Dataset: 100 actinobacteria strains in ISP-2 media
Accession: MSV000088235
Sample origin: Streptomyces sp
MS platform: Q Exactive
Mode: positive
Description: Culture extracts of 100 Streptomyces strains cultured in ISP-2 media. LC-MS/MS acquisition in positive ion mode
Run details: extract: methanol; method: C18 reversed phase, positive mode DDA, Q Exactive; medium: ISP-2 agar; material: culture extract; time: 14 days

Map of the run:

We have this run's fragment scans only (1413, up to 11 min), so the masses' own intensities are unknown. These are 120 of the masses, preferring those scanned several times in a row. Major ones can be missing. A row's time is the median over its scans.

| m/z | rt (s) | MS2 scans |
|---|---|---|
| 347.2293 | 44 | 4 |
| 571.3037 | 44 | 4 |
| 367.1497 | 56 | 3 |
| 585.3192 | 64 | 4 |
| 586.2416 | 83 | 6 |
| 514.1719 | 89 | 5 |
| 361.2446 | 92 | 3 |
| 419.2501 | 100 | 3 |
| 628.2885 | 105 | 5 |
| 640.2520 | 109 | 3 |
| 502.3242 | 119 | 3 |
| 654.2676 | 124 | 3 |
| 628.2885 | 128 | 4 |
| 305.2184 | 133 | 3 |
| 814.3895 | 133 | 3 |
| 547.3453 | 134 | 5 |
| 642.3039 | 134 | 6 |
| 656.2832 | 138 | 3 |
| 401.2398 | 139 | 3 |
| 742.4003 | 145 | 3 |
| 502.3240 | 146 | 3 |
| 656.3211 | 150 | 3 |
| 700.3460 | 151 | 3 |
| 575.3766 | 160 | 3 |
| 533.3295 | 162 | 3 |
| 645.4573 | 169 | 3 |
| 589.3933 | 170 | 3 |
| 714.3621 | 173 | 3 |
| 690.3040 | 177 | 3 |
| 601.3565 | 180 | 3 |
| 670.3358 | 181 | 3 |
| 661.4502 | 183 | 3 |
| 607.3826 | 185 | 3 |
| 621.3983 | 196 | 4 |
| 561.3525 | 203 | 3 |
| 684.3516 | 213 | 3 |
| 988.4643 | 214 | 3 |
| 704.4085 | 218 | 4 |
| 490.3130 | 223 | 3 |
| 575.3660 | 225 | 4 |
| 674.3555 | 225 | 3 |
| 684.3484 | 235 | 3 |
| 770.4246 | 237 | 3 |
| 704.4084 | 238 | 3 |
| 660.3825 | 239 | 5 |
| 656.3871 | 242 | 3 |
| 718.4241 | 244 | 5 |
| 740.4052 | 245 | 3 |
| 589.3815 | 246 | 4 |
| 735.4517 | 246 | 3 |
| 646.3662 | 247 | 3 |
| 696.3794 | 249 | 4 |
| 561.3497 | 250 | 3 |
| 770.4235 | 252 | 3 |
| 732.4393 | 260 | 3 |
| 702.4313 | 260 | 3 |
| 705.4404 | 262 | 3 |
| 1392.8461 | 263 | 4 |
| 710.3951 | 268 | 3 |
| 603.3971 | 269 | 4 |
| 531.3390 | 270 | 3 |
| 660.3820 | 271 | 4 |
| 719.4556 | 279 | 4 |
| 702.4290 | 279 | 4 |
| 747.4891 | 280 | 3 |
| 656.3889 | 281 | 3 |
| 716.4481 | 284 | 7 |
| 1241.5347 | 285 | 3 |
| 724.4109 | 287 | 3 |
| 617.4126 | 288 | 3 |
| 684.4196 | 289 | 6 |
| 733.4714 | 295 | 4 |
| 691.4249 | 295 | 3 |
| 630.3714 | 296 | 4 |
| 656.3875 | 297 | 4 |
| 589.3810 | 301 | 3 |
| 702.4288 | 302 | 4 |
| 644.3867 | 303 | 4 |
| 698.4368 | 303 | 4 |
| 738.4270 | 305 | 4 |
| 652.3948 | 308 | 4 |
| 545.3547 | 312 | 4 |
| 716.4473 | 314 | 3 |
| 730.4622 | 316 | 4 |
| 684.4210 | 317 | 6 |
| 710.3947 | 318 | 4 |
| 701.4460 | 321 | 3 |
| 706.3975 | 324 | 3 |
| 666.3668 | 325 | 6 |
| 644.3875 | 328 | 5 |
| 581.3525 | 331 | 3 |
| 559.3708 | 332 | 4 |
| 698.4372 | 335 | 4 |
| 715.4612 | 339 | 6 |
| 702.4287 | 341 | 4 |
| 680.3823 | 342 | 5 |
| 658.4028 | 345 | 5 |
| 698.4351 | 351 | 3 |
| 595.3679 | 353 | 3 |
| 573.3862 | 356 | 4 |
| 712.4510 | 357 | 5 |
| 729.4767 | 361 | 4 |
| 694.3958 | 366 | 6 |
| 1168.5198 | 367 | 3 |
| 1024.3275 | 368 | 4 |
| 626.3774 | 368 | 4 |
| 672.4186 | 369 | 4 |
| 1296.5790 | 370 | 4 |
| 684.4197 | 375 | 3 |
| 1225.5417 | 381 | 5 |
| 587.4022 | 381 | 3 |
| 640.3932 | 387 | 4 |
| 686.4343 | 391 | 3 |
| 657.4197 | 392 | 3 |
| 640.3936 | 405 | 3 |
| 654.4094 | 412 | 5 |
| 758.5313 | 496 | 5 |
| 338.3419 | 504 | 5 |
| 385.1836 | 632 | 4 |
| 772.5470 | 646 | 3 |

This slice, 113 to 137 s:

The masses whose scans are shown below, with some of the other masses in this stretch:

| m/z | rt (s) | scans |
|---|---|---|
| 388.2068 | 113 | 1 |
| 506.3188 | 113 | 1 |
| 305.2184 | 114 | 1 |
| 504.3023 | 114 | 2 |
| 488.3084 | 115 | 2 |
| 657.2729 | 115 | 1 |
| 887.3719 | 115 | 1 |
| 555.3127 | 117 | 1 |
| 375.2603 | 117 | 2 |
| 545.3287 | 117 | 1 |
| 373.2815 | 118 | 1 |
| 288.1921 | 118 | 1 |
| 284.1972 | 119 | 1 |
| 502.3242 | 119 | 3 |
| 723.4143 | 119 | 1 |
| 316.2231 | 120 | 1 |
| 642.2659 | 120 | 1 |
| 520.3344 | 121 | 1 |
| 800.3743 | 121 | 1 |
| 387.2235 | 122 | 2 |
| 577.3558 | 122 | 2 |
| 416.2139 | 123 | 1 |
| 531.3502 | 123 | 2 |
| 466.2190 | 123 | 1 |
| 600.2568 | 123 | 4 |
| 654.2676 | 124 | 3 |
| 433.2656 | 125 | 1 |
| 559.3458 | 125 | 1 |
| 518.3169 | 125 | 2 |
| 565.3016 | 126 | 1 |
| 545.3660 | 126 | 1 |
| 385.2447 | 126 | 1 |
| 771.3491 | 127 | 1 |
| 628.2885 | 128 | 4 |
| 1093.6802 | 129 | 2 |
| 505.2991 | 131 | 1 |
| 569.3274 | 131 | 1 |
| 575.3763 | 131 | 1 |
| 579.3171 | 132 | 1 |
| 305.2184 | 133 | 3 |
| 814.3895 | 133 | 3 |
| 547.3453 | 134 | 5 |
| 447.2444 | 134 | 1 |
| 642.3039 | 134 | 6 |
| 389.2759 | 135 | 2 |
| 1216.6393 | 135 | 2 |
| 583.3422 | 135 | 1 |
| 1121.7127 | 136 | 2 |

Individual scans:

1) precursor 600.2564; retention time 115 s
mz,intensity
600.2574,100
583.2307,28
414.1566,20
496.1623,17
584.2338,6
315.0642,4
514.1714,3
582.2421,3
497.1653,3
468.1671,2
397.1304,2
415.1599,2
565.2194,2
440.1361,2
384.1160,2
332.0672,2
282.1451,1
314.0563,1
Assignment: Mass differences fit NH3 to 583.2307. Ranked ion formulas (unconfirmed): C30H38N3O10+ 0.29. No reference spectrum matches.

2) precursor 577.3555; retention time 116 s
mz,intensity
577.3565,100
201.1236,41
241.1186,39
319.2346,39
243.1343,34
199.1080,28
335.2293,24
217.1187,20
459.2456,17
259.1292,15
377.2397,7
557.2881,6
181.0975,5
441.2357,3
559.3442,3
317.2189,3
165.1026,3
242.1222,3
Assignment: Ion C25H49N6O9+, likely [M+H]+ of C25H48N6O9; structure open. Confidence 0.99. Likely class: Fatty Acyls.
Peak formulas, by exact mass: 165.1026 C9H13N2O+ | 181.0975 C9H13N2O2+ | 199.1080 C9H15N2O3+ | 317.2189 C14H29N4O4+ | 319.2346 C14H31N4O4+ | 335.2293 C14H31N4O5+ | 377.2397 C16H33N4O6+ | 459.2456 C20H35N4O8+ | 559.3442 C25H47N6O8+ | 577.3565 C25H49N6O9+ (precursor)

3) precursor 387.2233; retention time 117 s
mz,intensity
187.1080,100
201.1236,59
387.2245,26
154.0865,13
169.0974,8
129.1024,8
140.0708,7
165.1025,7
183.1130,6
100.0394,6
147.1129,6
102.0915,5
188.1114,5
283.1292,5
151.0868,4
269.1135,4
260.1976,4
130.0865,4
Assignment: [M+H]+ of C17H30N4O6, probably Avaroferrin, O=C1CCC(=O)N(O)CCCCCNC(=O)CCC(=O)N(O)CCCCN1. Confidence 0.72. Likely class: Macrolactams.
Peak formulas, by exact mass: 100.0394 C4H6NO2+ | 102.0915 C5H12NO+ | 129.1024 C6H13N2O+ | 140.0708 C7H10NO2+ | 147.1129 C6H15N2O2+ | 154.0865 C8H12NO2+ | 165.1025 C9H13N2O+ | 169.0974 C8H13N2O2+ | 183.1130 C9H15N2O2+ | 187.1080 C8H15N2O3+ | 283.1292 C13H19N2O5+ | 387.2245 C17H31N4O6+ (precursor)
Structure candidates for C17H30N4O6 [M+H]+, most likely first: Avaroferrin, O=C1CCC(=O)N(O)CCCCCNC(=O)CCC(=O)N(O)CCCCN1: 72% | not listed: 28%

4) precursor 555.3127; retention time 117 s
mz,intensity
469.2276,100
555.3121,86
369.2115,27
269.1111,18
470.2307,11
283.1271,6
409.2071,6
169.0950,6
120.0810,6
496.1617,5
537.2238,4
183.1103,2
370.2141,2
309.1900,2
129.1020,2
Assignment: Ion C23H44N6NaO8+, likely [M+Na]+ of C23H44N6O8; structure open. Confidence 0.98. Likely class: Fatty Acyls.
Peak formulas, by exact mass: 120.0810 C8H10N+ | 169.0950 C6H14N2NaO2+ | 469.2276 C19H34N4NaO8+ | 555.3121 C23H44N6NaO8+ (precursor)

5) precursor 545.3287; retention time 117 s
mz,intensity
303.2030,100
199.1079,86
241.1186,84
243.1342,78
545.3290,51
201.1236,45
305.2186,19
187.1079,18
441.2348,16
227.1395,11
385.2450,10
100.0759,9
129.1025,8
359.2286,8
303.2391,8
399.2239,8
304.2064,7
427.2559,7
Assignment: Ion C24H45N6O8+, likely [M+H]+ of C24H44N6O8; structure open. Confidence 0.98. Likely class: Fatty Acyls.
Peak formulas, by exact mass: 100.0759 C5H10NO+ | 129.1025 C6H13N2O+ | 187.1079 C8H15N2O3+ | 199.1079 C9H15N2O3+ | 227.1395 C11H19N2O3+ | 303.2030 C13H27N4O4+ | 303.2391 C14H31N4O3+ | 305.2186 C13H29N4O4+ | 359.2286 C16H31N4O5+ | 385.2450 C18H33N4O5+ | 399.2239 C18H31N4O6+ | 427.2559 C20H35N4O6+ | 441.2348 C20H33N4O7+ | 545.3290 C24H45N6O8+ (precursor)

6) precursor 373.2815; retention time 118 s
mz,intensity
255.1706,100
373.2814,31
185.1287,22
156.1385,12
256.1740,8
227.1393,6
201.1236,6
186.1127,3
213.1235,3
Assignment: Tentatively Lys-Ile-Leu, CCC(C)C(NC(=O)C(N)CCCCN)C(=O)NC(CC(C)C)C(=O)O or a related isomer (C18H36N4O4, [M+H]+). This scan alone may not settle the call. Confidence 0.50.
Peak formulas, by exact mass: 156.1385 C9H18NO+ | 185.1287 C9H17N2O2+ | 227.1393 C11H19N2O3+ | 255.1706 C13H23N2O3+ | 373.2814 C18H37N4O4+ (precursor)

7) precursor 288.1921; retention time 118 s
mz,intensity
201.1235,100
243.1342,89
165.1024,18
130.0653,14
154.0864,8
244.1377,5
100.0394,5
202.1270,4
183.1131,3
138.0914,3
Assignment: Ion C13H26N3O4+, likely [M+H]+ of C13H25N3O4; structure open. This scan alone may not settle the call. Confidence 0.86.
Peak formulas, by exact mass: 100.0394 C4H6NO2+ | 130.0653 C9H8N+ | 154.0864 C8H12NO2+ | 243.1342 C11H19N2O4+
Structure candidates for C13H25N3O4 [M+H]+, most likely first: Val-Gly-Ile, CCC(C)C(NC(=O)CNC(=O)C(N)C(C)C)C(=O)O: 13% | Val-Gly-Leu, CC(C)CC(NC(=O)CNC(=O)C(N)C(C)C)C(=O)O: 4% | not listed: 83%

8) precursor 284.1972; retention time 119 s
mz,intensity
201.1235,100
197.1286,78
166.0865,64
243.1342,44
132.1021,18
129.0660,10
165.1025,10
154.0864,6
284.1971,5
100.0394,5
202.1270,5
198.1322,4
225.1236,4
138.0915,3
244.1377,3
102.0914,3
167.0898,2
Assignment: Small ions: 165.1025 C9H13N2O+, 154.0864 C8H12NO2+, 132.1021 C6H14NO2+, 129.0660 C5H9N2O2+, 100.0394 C4H6NO2+. Ranked ion formulas (unconfirmed): C14H26N3O3+ 0.18. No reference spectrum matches.

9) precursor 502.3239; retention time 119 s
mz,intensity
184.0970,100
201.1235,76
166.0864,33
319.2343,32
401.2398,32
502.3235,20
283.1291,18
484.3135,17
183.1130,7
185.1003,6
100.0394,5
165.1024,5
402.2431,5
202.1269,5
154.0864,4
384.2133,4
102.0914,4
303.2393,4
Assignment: [M+H]+ of C23H43N5O7, probably NCCCCCN(O)C(=O)CCC(=O)NCCCCCN(O)C(=O)CCC(=O)NCCCCC=O. Confidence 0.71. Likely class: Fatty Acyls.
Peak formulas, by exact mass: 100.0394 C4H6NO2+ | 154.0864 C8H12NO2+ | 165.1024 C9H13N2O+ | 166.0864 C9H12NO2+ | 183.1130 C9H15N2O2+ | 184.0970 C9H14NO3+ (*C(=O)CCC(=O)NCCCCC=O) | 283.1291 C13H19N2O5+ | 319.2343 C14H31N4O4+ (*N(O)CCCCCNC(=O)CCC(=O)N(O)CCCCCN) | 384.2133 C18H30N3O6+ (*C(=O)CCC(=O)NCCCCCN(O)C(=O)CCC(=O)NCCCCC=O) | 401.2398 C18H33N4O6+ (*C(=O)CCC(=O)N(O)CCCCCNC(=O)CCC(=O)N(O)CCCCCN) | 484.3135 C23H42N5O6+ | 502.3235 C23H44N5O7+ (precursor)
Structure candidates for C23H43N5O7 [M+H]+, most likely first: NCCCCCN(O)C(=O)CCC(=O)NCCCCCN(O)C(=O)CCC(=O)NCCCCC=O: 71% | not listed: 29%

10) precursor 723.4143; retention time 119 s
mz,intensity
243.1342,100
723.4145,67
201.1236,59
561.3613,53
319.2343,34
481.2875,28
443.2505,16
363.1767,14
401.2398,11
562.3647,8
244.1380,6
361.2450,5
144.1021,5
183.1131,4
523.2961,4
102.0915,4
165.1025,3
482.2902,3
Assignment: Tentatively CC(=O)N(O)CCCCCNC(=O)CCC(=O)N(O)CCCCCNC(=O)CCC(=O)N(O)CCCCCNCC1(O)OC(CO)C(O)C1O or a related isomer (C31H58N6O13, [M+H]+). Confidence 0.51. Likely class: Organooxygen compounds.
Peak formulas, by exact mass: 144.1021 C7H14NO2+ | 183.1131 C9H15N2O2+ | 319.2343 C14H31N4O4+ | 361.2450 C16H33N4O5+ | 481.2875 C20H41N4O9+ | 561.3613 C25H49N6O8+ | 723.4145 C31H59N6O13+ (precursor)
Structure candidates for C31H58N6O13 [M+H]+, most likely first: CC(=O)N(O)CCCCCNC(=O)CCC(=O)N(O)CCCCCNC(=O)CCC(=O)N(O)CCCCCNCC1(O)OC(CO)C(O)C1O: 18% | not listed: 82%

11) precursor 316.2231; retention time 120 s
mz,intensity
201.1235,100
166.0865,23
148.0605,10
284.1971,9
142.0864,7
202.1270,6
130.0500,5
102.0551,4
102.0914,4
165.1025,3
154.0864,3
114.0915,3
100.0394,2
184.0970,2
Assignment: Small ions: 142.0864 C7H12NO2+. Ranked ion formulas (unconfirmed): C15H30N3O4+ 0.30. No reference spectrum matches.

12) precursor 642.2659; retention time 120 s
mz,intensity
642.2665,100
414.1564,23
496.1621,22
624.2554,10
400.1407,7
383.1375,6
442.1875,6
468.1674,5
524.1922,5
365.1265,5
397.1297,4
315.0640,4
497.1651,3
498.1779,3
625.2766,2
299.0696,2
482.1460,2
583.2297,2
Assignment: Mass differences fit H2O to 624.2554. Ranked ion formulas (unconfirmed): C32H40N3O11+ 0.24. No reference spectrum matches.

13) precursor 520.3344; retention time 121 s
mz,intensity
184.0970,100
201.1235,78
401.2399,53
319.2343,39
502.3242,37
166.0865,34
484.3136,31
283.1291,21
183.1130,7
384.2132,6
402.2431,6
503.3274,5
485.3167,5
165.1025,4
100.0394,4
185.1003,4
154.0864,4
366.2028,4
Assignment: Ion C23H46N5O8+, likely [M+H]+ of C23H45N5O8; structure open. Confidence 0.98. Likely class: Fatty Acyls.
Peak formulas, by exact mass: 100.0394 C4H6NO2+ | 165.1025 C9H13N2O+ | 166.0865 C9H12NO2+ | 183.1130 C9H15N2O2+ | 184.0970 C9H14NO3+ | 283.1291 C13H19N2O5+ | 319.2343 C14H31N4O4+ | 401.2399 C18H33N4O6+ | 484.3136 C23H42N5O6+ | 502.3242 C23H44N5O7+

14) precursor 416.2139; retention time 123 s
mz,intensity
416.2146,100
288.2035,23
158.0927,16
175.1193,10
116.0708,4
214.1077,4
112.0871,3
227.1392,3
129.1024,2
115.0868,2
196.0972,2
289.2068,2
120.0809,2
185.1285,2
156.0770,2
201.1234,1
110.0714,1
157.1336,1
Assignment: Ion C17H30N5O7+, likely [M+H]+ of C17H29N5O7; structure open. Confidence 0.92.
Peak formulas, by exact mass: 110.0714 C5H8N3+ | 112.0871 C5H10N3+ | 115.0868 C5H11N2O+ | 116.0708 C5H10NO2+ | 120.0809 C8H10N+ | 129.1024 C6H13N2O+ | 156.0770 C6H10N3O2+ | 157.1336 C8H17N2O+ | 158.0927 C6H12N3O2+ | 175.1193 C6H15N4O2+ | 185.1285 C9H17N2O2+ | 196.0972 C10H14NO3+ | 227.1392 C11H19N2O3+ | 288.2035 C12H26N5O3+ | 416.2146 C17H30N5O7+ (precursor)

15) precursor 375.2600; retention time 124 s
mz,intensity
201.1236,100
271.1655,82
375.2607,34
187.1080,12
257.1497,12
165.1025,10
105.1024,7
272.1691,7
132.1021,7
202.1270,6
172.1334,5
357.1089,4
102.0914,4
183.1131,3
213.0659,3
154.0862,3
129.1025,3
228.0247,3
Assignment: Ion formula probably C17H35N4O5+. Confidence 0.63.
Peak formulas, by exact mass: 105.1024 C4H13N2O+ | 132.1021 C6H14NO2+ | 165.1025 C9H13N2O+ | 172.1334 C9H18NO2+ | 187.1080 C8H15N2O3+ | 257.1497 C12H21N2O4+ | 271.1655 C13H23N2O4+ | 375.2607 C17H35N4O5+ (precursor)

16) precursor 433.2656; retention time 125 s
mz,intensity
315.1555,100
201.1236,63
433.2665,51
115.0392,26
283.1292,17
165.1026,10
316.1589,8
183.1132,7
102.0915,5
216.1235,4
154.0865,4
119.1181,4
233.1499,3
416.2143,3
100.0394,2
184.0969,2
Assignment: Ion C19H37N4O7+, likely [M+H]+ of C19H36N4O7; structure open. Confidence 0.99. Likely class: Fatty Acyls.
Peak formulas, by exact mass: 102.0915 C5H12NO+ | 115.0392 C5H7O3+ | 165.1026 C9H13N2O+ | 183.1132 C9H15N2O2+ | 216.1235 C10H18NO4+ | 315.1555 C14H23N2O6+ | 433.2665 C19H37N4O7+ (precursor)

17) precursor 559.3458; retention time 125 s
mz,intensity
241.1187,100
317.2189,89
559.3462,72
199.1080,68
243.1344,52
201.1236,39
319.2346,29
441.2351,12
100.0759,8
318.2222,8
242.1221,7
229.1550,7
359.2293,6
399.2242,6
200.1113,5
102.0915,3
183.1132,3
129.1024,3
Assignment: Comes out with scan 2, and together they fit one molecule, C25H48N6O9, as [M+H]+ there and [M+H-H2O]+ here. Going by this scan only: Level 3: C25H46N6O8 | [M+H]+ | CC(=O)N(O)CCCCCNC(=O)CCC(=O)N(O)CCCCCNC(=O)CCC(=O)NCCCCNC=O or isomer.
Peak formulas, by exact mass: 317.2189 C14H29N4O4+ | 319.2346 C14H31N4O4+ | 359.2293 C16H31N4O5+ | 399.2242 C18H31N4O6+ | 441.2351 C20H33N4O7+ | 559.3462 C25H47N6O8+ (precursor)

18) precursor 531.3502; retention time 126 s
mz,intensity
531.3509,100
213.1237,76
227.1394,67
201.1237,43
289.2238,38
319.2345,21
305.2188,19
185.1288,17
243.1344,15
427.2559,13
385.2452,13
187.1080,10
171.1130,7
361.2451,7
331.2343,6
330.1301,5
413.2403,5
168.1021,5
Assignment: Ion C24H47N6O7+, likely [M+H]+ of C24H46N6O7; structure open. Confidence 0.96. Likely class: Fatty Acyls.
Peak formulas, by exact mass: 168.1021 C9H14NO2+ | 171.1130 C8H15N2O2+ | 185.1288 C9H17N2O2+ | 187.1080 C8H15N2O3+ | 213.1237 C10H17N2O3+ | 227.1394 C11H19N2O3+ | 289.2238 C13H29N4O3+ | 305.2188 C13H29N4O4+ | 319.2345 C14H31N4O4+ | 330.1301 C13H20N3O7+ | 331.2343 C15H31N4O4+ | 361.2451 C16H33N4O5+ | 385.2452 C18H33N4O5+ | 413.2403 C19H33N4O6+ | 427.2559 C20H35N4O6+ | 531.3509 C24H47N6O7+ (precursor)
Structure candidates for C24H46N6O7 [M+H]+, most likely first: CC(=O)NCCCCCNC(=O)CCC(=O)N(O)CCCCCNC(=O)CCC(=O)N(O)CCCCN (in silico): 7% | CC(=O)N(O)CCCCCNC(=O)CCC(=O)N(O)CCCCCNC(=O)CCC(=O)NCCCCN (in silico): 5% | not listed: 88%

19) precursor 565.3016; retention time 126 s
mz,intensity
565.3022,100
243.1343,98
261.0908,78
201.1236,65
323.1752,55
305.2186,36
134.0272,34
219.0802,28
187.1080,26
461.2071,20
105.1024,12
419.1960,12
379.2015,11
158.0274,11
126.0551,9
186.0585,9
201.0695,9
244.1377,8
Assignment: Small ions: 126.0551 C6H8NO2+, 105.1024 C4H13N2O+. Formula: undetermined. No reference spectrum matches.

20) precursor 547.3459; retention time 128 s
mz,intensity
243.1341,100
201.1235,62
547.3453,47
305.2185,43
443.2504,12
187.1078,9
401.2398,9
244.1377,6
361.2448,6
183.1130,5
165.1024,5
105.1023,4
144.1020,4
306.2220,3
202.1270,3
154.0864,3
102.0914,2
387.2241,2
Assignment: Composition C24H47N6O8+; not identified further. Confidence 1.00. Likely class: Fatty Acyls.
Peak formulas, by exact mass: 105.1023 C4H13N2O+ | 165.1024 C9H13N2O+ | 183.1130 C9H15N2O2+ | 187.1078 C8H15N2O3+ | 305.2185 C13H29N4O4+ | 361.2448 C16H33N4O5+ | 401.2398 C18H33N4O6+ | 443.2504 C20H35N4O7+ | 547.3453 C24H47N6O8+ (precursor)

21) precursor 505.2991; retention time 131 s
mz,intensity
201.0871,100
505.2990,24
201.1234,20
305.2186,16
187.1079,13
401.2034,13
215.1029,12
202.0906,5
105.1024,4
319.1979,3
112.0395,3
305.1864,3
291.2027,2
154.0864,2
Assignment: Ion formula probably C21H41N6O8+. Confidence 0.58.
Peak formulas, by exact mass: 187.1079 C8H15N2O3+ | 201.0871 C8H13N2O4+ | 305.2186 C13H29N4O4+ | 401.2034 C17H29N4O7+ | 505.2990 C21H41N6O8+ (precursor)
Structure candidates for C21H40N6O8 [M+H]+, most likely first: CC(=O)N(O)CCCNC(=O)CCC(=O)N(O)CCCCCNC(=O)CCC(=O)N(O)CCCN: 14% | not listed: 86%

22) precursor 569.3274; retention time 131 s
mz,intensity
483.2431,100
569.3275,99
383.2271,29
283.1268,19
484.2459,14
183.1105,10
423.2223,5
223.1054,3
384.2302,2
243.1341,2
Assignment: Ion C24H46N6NaO8+, likely [M+Na]+ of C24H46N6O8; structure open. Confidence 0.99. Likely class: Fatty Acyls.
Peak formulas, by exact mass: 183.1105 C7H16N2NaO2+ | 423.2223 C18H32N4NaO6+ | 483.2431 C20H36N4NaO8+ | 569.3275 C24H46N6NaO8+ (precursor)
Structure candidates for C24H46N6O8 [M+Na]+, most likely first: CC(=O)N(O)CCCCCNC(=O)CCC(=O)N(O)CCCCCNC(=O)CCC(=O)N(O)CCCCN: 49% | CC(=O)N(O)CCCCN=C(O)CCC(=O)N(O)CCCCCN=C(O)CCC(=O)N(O)CCCCCN: 6% | not listed: 45%

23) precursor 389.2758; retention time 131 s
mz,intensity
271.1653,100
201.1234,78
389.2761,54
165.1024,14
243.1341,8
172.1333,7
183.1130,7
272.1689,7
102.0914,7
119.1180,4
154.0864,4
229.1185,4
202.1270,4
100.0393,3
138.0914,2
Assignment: Ion C18H37N4O5+, likely [M+H]+ of C18H36N4O5; structure open. Confidence 0.85. Likely class: Fatty Acyls.
Peak formulas, by exact mass: 102.0914 C5H12NO+ | 119.1180 C5H15N2O+ | 154.0864 C8H12NO2+ | 165.1024 C9H13N2O+ | 172.1333 C9H18NO2+ | 183.1130 C9H15N2O2+ | 243.1341 C11H19N2O4+ | 271.1653 C13H23N2O4+ | 389.2761 C18H37N4O5+ (precursor)
Structure candidates for C18H36N4O5 [M+H]+, most likely first: CCCC(=O)N(O)CCCCCNC(=O)CCC(=O)N(O)CCCCCN: 52% | not listed: 48%

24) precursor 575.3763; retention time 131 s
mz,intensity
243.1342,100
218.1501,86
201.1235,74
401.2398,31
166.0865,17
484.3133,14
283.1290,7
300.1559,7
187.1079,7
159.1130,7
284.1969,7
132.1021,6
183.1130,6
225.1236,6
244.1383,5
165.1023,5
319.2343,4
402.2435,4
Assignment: Ion C26H51N6O8+, likely [M+H]+ of C26H50N6O8; structure open. Confidence 0.98. Likely class: Fatty Acyls.
Peak formulas, by exact mass: 132.1021 C6H14NO2+ | 159.1130 C7H15N2O2+ | 165.1023 C9H13N2O+ | 166.0865 C9H12NO2+ | 183.1130 C9H15N2O2+ | 187.1079 C8H15N2O3+ | 218.1501 C9H20N3O3+ | 225.1236 C11H17N2O3+ | 284.1969 C14H26N3O3+ | 300.1559 C13H22N3O5+ | 319.2343 C14H31N4O4+ | 401.2398 C18H33N4O6+ | 484.3133 C23H42N5O6+
Structure candidates for C26H50N6O8 [M+H]+, most likely first: CC(=O)N(O)CCCCCNC(=O)CCC(=O)N(O)CCCCCCNC(=O)CCC(=O)N(O)CCCCCN: 19% | CC(=O)N(O)CCCCCNC(=O)CCC(=O)N(O)CCC(C)CCNC(=O)CCC(=O)N(O)CCCCCN: 6% | not listed: 75%

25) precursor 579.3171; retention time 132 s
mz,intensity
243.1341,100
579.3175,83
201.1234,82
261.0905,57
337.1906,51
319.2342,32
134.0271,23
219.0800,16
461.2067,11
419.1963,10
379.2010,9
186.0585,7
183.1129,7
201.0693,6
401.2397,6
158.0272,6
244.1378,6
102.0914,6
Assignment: Small ions: 102.0914 C5H12NO+. Formula: undetermined. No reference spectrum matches.

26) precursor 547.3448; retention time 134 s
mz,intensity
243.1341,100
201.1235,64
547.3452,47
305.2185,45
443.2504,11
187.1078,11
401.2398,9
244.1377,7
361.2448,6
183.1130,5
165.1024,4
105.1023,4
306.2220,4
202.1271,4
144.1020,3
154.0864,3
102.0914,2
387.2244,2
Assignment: Comes out with scan 22, and together they fit one molecule, C24H46N6O8, as [M+Na]+ there and [M+H]+ here. The ion is then C24H47N6O8+.
Peak formulas, by exact mass: 165.1024 C9H13N2O+ | 183.1130 C9H15N2O2+ | 187.1078 C8H15N2O3+ | 305.2185 C13H29N4O4+ | 361.2448 C16H33N4O5+ | 401.2398 C18H33N4O6+ | 443.2504 C20H35N4O7+ | 547.3452 C24H47N6O8+ (precursor)

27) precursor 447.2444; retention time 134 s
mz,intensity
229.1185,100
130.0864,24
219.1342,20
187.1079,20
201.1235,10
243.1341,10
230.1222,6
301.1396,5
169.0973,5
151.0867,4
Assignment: Ion C19H35N4O8+, likely [M+H]+ of C19H34N4O8; structure open. Confidence 0.98.
Peak formulas, by exact mass: 130.0864 C6H12NO2+ | 169.0973 C8H13N2O2+ | 187.1079 C8H15N2O3+ | 219.1342 C9H19N2O4+ | 229.1185 C10H17N2O4+ | 243.1341 C11H19N2O4+ | 301.1396 C13H21N2O6+

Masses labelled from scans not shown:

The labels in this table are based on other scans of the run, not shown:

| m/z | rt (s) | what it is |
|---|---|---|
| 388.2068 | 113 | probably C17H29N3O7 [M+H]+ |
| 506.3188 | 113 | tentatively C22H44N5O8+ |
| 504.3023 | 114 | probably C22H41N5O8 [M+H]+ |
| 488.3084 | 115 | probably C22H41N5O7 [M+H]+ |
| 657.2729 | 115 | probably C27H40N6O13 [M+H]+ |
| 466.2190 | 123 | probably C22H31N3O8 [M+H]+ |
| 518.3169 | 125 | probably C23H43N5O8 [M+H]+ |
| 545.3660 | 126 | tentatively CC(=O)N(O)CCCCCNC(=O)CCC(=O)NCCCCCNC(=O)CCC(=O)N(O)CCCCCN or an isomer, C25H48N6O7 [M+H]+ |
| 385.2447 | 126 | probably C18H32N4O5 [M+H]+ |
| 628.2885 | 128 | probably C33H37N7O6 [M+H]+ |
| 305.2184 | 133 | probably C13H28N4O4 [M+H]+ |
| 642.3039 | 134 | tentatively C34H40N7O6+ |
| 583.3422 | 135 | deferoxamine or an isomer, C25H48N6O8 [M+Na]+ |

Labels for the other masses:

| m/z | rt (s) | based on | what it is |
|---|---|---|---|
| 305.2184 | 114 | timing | probably [M+NH4]+ of the molecule that gives 288.1921 (C13H25N3O4) |
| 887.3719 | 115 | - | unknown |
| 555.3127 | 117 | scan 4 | probably C23H44N6O8 [M+Na]+ |
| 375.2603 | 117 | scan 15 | tentatively C17H35N4O5+ |
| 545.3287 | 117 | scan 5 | probably C24H44N6O8 [M+H]+ |
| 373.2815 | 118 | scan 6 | tentatively Lys-Ile-Leu or an isomer, C18H36N4O4 [M+H]+ |
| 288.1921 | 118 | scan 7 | probably C13H25N3O4 [M+H]+ |
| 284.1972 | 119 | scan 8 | unknown |
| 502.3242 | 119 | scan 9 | likely NCCCCCN(O)C(=O)CCC(=O)NCCCCCN(O)C(=O)CCC(=O)NCCCCC=O, C23H43N5O7 [M+H]+ |
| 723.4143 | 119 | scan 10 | tentatively CC(=O)N(O)CCCCCNC(=O)CCC(=O)N(O)CCCCCNC(=O)CCC(=O)N(O)CCCCCNCC1(O)OC(CO)C(O)C1O or an isomer, C31H58N6O13 [M+H]+ |
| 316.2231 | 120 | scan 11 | unknown |
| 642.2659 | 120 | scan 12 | unknown |
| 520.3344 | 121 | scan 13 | probably C23H45N5O8 [M+H]+ |
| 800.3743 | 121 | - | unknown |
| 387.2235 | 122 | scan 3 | likely Avaroferrin, C17H30N4O6 [M+H]+ |
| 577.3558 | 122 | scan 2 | probably C25H48N6O9 [M+H]+ |
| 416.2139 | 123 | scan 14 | probably C17H29N5O7 [M+H]+ |
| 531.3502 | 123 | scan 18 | probably C24H46N6O7 [M+H]+ |
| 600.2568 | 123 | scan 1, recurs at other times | unknown (perhaps background, or a peak's tail) |
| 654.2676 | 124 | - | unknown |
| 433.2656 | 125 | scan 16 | probably C19H36N4O7 [M+H]+ |
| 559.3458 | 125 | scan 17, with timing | tentatively CC(=O)N(O)CCCCCNC(=O)CCC(=O)N(O)CCCCCNC(=O)CCC(=O)NCCCCNC=O or an isomer, C25H46N6O8 [M+H]+, though it may just be [M+H-H2O]+ of the molecule that gives 577.3558 (C25H48N6O9) |
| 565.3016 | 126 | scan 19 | unknown |
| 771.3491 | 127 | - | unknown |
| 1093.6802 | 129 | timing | probably [2M+H]+ of the molecule that gives 569.3274 (C24H46N6O8) |
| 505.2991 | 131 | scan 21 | tentatively C21H41N6O8+ |
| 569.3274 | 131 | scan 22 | probably C24H46N6O8 [M+Na]+ |
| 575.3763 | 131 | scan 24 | probably C26H50N6O8 [M+H]+ |
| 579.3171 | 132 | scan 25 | unknown |
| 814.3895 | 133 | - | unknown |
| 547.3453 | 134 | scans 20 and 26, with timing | probably [M+H]+ of the molecule that gives 569.3274 (C24H46N6O8) |
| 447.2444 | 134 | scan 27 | probably C19H34N4O8 [M+H]+ |
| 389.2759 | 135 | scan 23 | probably C18H36N4O5 [M+H]+ |
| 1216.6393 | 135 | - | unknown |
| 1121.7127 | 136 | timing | probably [2M+H]+ of the molecule that gives 583.3422 (deferoxamine or an isomer) |

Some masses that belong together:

- At 118 s, 2 masses probably come from one molecule, C13H25N3O4: 288.1921 [M+H]+ and 305.2184 [M+NH4]+.
- At 131 s, 3 masses probably come from one molecule, C24H46N6O8: 569.3274 [M+Na]+, 547.3453 [M+H]+ and 1093.6802 [2M+H]+.
- At 135 s, 2 masses probably come from one molecule, deferoxamine or an isomer (C25H48N6O8): 583.3422 [M+Na]+ and 1121.7127 [2M+H]+.